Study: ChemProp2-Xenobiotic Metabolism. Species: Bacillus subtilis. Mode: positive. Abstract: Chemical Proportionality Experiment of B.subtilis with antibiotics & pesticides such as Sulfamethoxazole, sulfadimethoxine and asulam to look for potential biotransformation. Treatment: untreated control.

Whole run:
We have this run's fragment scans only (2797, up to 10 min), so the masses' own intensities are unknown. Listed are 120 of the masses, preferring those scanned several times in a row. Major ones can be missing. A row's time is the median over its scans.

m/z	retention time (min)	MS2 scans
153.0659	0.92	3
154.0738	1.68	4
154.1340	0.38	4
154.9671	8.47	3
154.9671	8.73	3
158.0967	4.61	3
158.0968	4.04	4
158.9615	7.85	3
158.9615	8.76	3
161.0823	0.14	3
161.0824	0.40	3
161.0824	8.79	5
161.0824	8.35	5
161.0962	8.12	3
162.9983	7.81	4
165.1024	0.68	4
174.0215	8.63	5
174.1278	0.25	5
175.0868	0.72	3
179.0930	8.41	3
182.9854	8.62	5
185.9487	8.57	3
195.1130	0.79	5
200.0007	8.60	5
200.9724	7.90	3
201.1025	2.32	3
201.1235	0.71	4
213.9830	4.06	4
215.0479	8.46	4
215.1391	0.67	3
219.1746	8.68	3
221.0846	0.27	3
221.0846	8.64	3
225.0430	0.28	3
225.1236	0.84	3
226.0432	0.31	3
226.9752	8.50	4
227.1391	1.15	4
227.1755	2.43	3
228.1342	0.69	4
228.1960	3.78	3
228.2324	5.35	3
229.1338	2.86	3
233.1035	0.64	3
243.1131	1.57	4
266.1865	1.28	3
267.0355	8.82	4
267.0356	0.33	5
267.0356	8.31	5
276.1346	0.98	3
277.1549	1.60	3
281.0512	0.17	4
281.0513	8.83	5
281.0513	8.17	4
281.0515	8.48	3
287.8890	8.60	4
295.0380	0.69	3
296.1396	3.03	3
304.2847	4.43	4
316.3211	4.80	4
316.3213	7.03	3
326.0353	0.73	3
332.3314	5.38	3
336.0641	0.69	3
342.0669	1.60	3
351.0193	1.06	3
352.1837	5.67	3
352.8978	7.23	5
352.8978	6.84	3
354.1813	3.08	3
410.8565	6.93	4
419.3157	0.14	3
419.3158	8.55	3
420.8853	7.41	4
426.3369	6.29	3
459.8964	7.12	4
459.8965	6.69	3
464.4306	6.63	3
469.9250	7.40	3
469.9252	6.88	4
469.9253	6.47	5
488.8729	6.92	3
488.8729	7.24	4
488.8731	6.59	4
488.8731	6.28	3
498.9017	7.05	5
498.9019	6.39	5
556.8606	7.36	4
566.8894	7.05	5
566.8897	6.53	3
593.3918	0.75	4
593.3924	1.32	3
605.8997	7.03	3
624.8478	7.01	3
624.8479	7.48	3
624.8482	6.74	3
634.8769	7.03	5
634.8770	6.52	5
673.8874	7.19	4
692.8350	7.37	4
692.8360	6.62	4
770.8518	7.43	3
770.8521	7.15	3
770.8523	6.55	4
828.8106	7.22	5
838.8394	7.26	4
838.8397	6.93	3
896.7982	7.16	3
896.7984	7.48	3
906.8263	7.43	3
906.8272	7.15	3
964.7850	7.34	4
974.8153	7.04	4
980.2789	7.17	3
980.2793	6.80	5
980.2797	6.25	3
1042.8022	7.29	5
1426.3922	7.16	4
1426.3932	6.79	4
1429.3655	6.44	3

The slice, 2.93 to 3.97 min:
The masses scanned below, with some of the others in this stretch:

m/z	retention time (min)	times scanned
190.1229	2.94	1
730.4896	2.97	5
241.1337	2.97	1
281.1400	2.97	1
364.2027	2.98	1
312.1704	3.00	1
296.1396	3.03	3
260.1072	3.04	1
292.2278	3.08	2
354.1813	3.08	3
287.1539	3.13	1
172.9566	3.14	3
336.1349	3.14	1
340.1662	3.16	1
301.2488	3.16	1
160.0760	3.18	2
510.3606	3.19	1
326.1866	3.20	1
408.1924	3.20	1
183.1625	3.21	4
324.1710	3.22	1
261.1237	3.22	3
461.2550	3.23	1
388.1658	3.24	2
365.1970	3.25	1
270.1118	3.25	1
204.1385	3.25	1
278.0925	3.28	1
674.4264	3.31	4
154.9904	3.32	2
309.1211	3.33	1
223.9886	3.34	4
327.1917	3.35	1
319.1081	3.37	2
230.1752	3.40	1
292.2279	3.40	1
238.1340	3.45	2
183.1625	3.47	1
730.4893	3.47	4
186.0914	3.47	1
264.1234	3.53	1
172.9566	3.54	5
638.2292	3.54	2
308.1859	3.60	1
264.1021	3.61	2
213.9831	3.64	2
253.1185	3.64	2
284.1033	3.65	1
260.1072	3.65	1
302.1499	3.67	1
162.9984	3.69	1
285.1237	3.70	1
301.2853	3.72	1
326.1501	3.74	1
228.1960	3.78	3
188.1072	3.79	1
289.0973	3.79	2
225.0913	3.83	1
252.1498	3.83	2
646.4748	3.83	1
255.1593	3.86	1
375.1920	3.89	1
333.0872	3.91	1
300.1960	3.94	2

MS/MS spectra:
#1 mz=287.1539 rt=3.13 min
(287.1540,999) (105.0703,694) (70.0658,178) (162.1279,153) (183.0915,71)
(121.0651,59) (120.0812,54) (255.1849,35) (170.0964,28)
Fragments with one fitting formula: 162.1279 C11H16N+, 121.0651 C8H9O+, 120.0812 C8H10N+, 105.0703 C8H9+. Candidate ion formulas, none certain: C20H19N2+ 0.16; C12H23N4O2S+ 0.16.

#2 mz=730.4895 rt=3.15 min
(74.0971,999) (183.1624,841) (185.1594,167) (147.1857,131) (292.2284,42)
Candidate ion formulas, none certain: C42H68NO9+ 0.62. The first would be C42H67NO9 as [M+H]+. Assuming C42H68NO9+: peaks explained: 292.2284 C18H30NO2+, 74.0971 C4H12N+.

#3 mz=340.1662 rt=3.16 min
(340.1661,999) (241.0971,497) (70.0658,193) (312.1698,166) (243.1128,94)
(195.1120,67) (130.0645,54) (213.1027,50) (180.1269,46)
Tentative composition C19H22N3O3+.
Peak formulas, by exact mass: 70.0658 C4H8N+; 130.0645 C9H8N+; 213.1027 C13H13N2O+ loss of C6H9NO2; 241.0971 C14H13N2O2+ loss of C5H9NO; 243.1128 C14H15N2O2+ loss of C5H7NO; 340.1661 C19H22N3O3+ (precursor)

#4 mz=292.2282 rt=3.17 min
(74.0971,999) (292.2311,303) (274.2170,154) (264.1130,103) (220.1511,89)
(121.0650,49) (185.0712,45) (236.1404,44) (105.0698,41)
Tentative composition C18H30NO2+.
Peak formulas, by exact mass: 74.0971 C4H12N+; 105.0698 C8H9+ loss of C10H21NO2; 121.0650 C8H9O+ loss of C10H21NO; 274.2170 C18H28NO+ loss of H2O; 292.2311 C18H30NO2+ (precursor)

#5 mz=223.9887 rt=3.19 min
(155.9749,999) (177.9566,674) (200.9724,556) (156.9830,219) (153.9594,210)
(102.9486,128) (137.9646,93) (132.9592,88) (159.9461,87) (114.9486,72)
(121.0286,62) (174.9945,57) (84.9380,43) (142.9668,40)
Likely inorganic or metal-containing ion.

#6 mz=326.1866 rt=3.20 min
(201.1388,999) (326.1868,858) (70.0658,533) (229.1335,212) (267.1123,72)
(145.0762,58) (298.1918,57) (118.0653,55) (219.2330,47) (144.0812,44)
Ion C19H24N3O2+, likely [M+H]+ of C19H23N3O2; structure open. Likely class: Carboxylic acids and derivatives.
Possible structures for C19H23N3O2 [M+H]+ (probability): CC(C)CC1(c2c[nH]c3ccccc23)NC(=O)C2CCCN2C1=O 0.13; something else 0.87
Peak formulas, by exact mass: 70.0658 C4H8N+; 118.0653 C8H8N+; 144.0812 C10H10N+ loss of C9H14N2O2; 145.0762 C9H9N2+ loss of C10H15NO2; 201.1388 C13H17N2+ loss of C6H7NO2; 229.1335 C14H17N2O+ loss of C5H7NO; 298.1918 C18H24N3O+ loss of CO; 326.1868 C19H24N3O2+ (precursor)

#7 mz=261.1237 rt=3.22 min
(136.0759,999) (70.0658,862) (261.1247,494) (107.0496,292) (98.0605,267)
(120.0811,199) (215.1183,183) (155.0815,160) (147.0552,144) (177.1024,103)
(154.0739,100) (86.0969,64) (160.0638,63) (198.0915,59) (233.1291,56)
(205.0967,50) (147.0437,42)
Likely cyclo(tyrosyl-prolyl), O=C1NC(Cc2ccc(O)cc2)C(=O)N2CCCC12 or a close isomer (C14H16N2O3, [M+H]+). Likely class: Carboxylic acids and derivatives.
Peak formulas, by exact mass: 70.0658 C4H8N+ loss of C10H9NO3; 86.0969 C5H12N+ loss of C9H5NO3; 98.0605 C5H8NO+ loss of C9H9NO2; 107.0496 C7H7O+ loss of C7H10N2O2; 120.0811 C8H10N+ loss of C6H7NO3; 136.0759 C8H10NO+ loss of C6H7NO2; 147.0437 C9H7O2+ loss of C5H10N2O; 147.0552 C8H7N2O+ loss of C6H10O2; 154.0739 C7H10N2O2+•; 155.0815 C7H11N2O2+ loss of C7H6O; 177.1024 C10H13N2O+ loss of C4H4O2; 198.0915 C13H12NO+ loss of CH5NO2; 205.0967 C11H13N2O2+ loss of C3H4O; 215.1183 C13H15N2O+ loss of CH2O2; 233.1291 C13H17N2O2+ loss of CO; 261.1247 C14H17N2O3+ (precursor)

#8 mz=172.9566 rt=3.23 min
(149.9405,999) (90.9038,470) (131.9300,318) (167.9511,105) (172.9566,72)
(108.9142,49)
Likely inorganic or metal-containing ion.

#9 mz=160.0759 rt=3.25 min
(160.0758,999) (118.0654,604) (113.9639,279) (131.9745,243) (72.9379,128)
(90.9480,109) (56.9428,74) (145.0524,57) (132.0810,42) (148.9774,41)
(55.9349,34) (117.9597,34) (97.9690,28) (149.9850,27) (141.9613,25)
Likely Indole-3-acetaldehyde, O=CCc1c[nH]c2ccccc12 or a close isomer (C10H9NO, [M+H]+).

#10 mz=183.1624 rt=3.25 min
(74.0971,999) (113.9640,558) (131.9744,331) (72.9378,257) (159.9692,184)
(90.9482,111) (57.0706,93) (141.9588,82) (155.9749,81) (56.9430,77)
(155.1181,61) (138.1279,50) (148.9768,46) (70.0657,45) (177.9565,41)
Fragments with one fitting formula: 74.0971 C4H12N+.

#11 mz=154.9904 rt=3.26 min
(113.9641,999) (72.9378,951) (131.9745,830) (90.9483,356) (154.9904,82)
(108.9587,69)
Likely inorganic or metal-containing ion.

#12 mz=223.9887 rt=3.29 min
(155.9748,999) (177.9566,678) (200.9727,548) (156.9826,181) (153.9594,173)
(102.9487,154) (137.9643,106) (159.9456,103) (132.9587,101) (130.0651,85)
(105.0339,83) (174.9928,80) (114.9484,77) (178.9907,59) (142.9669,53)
Likely inorganic or metal-containing ion.

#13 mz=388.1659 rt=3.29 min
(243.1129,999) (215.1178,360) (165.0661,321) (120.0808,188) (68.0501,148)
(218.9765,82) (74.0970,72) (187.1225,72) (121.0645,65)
Ion C23H22N3O3+, likely [M+H]+ of C23H21N3O3; structure open.
Peak formulas, by exact mass: 68.0501 C4H6N+; 74.0970 C4H12N+; 120.0808 C8H10N+; 121.0645 C8H9O+; 165.0661 C8H9N2O2+; 187.1225 C12H15N2+; 215.1178 C13H15N2O+ loss of C10H7NO2; 243.1129 C14H15N2O2+ loss of C9H7NO

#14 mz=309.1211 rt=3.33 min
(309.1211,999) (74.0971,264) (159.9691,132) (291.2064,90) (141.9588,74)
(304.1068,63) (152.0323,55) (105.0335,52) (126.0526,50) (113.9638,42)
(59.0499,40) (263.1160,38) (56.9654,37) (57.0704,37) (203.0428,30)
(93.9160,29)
Losses from the precursor: CH2O2 to 263.1160. Fragments with one fitting formula: 105.0335 C7H5O+, 57.0704 C4H9+.

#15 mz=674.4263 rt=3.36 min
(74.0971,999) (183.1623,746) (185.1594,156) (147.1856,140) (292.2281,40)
Fragments with one fitting formula: 74.0971 C4H12N+. Candidate ion formulas, none certain: C38H60NO9+ 0.37.

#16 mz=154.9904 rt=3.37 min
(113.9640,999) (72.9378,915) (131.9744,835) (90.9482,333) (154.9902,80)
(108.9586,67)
Likely inorganic or metal-containing ion.

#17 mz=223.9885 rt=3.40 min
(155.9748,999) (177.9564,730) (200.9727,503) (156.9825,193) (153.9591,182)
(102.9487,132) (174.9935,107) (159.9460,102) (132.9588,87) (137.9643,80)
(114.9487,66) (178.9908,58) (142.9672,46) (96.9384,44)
Likely inorganic or metal-containing ion.

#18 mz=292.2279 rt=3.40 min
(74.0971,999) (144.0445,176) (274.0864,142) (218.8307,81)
Tentative composition C18H30NO2+. This scan alone may not settle the call.
Peak formulas, by exact mass: 74.0971 C4H12N+

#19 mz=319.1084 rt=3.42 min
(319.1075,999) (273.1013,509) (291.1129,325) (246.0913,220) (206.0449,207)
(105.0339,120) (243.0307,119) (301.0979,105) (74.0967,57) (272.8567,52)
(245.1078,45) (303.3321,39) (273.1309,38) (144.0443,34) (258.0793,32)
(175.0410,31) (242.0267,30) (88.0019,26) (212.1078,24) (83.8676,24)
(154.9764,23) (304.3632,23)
Tentative composition C19H15N2O3+.

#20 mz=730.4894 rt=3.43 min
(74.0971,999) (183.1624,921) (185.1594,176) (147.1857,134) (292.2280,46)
Candidate ion formulas, none certain: C42H68NO9+ 0.62. The first would be C42H67NO9 as [M+H]+. Assuming C42H68NO9+: assigned ions: 292.2280 C18H30NO2+, 74.0971 C4H12N+.

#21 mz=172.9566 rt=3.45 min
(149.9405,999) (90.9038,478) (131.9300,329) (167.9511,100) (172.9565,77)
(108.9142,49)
Likely inorganic or metal-containing ion.

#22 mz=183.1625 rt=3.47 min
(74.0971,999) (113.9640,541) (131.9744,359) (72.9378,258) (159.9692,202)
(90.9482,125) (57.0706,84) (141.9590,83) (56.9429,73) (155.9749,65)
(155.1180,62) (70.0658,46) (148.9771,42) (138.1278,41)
Fragments with one fitting formula: 74.0971 C4H12N+.

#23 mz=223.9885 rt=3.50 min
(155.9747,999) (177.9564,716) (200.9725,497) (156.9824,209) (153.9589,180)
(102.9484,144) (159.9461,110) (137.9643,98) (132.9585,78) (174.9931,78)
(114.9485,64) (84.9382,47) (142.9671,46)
Likely inorganic or metal-containing ion.

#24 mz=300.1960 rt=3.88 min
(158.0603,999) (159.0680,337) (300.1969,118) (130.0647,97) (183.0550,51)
Ion formula C19H26NO2+; adduct and structure open.
Peak formulas, by exact mass: 130.0647 C9H8N+ loss of C10H18O2; 158.0603 C10H8NO+ loss of C9H18O; 159.0680 C10H9NO+•; 300.1969 C19H26NO2+ (precursor)

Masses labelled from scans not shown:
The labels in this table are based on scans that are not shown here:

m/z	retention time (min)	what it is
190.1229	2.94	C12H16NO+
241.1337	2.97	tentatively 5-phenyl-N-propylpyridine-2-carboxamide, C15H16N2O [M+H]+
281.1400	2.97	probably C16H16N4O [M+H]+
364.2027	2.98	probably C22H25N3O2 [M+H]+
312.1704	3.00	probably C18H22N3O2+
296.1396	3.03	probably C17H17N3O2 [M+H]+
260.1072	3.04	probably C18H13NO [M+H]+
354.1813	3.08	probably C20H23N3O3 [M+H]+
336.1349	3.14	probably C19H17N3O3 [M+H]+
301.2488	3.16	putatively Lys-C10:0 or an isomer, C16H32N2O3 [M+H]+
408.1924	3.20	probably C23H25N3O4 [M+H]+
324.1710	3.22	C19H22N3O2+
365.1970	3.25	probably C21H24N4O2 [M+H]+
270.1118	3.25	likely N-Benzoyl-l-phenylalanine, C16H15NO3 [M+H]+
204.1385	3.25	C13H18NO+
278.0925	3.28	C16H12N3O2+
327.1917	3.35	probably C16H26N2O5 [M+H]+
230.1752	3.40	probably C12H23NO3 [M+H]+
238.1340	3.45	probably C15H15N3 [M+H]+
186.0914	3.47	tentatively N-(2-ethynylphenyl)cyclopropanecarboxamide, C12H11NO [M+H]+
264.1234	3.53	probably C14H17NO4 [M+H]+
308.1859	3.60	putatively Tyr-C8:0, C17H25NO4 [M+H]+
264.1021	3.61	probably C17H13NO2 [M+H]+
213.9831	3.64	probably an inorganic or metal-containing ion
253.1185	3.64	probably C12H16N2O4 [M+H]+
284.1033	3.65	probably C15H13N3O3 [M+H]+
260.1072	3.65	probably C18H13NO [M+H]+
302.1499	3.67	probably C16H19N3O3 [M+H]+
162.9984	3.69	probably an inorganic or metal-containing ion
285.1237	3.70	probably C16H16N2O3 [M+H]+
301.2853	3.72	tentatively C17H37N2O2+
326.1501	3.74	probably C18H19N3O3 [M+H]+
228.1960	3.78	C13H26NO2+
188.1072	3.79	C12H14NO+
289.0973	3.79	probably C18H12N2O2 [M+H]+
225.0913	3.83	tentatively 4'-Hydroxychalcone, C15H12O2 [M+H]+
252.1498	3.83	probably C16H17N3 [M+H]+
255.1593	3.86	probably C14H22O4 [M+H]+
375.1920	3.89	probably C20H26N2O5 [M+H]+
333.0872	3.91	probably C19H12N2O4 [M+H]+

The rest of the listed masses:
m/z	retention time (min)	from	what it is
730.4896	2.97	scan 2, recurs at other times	no label (perhaps background, or a peak's tail)
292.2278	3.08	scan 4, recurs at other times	tentatively C18H30NO2+ (perhaps background, or a peak's tail)
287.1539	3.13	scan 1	no label
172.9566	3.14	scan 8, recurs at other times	probably an inorganic or metal-containing ion (perhaps background, or a peak's tail)
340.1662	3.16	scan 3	tentatively C19H22N3O3+
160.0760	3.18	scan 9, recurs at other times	likely Indole-3-acetaldehyde or an isomer, C10H9NO [M+H]+ (perhaps background, or a peak's tail)
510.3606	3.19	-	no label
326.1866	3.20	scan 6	probably C19H23N3O2 [M+H]+
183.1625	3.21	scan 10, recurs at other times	no label (perhaps background, or a peak's tail)
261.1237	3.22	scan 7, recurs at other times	likely cyclo(tyrosyl-prolyl) or an isomer, C14H16N2O3 [M+H]+ (perhaps background, or a peak's tail)
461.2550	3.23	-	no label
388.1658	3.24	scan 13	probably C23H21N3O3 [M+H]+
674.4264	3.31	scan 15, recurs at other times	no label (perhaps background, or a peak's tail)
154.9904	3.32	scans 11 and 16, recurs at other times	probably an inorganic or metal-containing ion (perhaps background, or a peak's tail)
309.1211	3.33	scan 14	no label
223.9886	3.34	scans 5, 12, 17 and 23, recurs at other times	probably an inorganic or metal-containing ion (perhaps background, or a peak's tail)
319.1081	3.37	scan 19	tentatively C19H15N2O3+
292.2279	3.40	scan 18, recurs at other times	tentatively C18H30NO2+ (perhaps background, or a peak's tail)
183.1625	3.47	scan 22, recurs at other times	no label (perhaps background, or a peak's tail)
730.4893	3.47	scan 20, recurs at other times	no label (perhaps background, or a peak's tail)
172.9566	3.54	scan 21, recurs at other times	probably an inorganic or metal-containing ion (perhaps background, or a peak's tail)
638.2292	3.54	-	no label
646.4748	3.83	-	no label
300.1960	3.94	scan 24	C19H26NO2+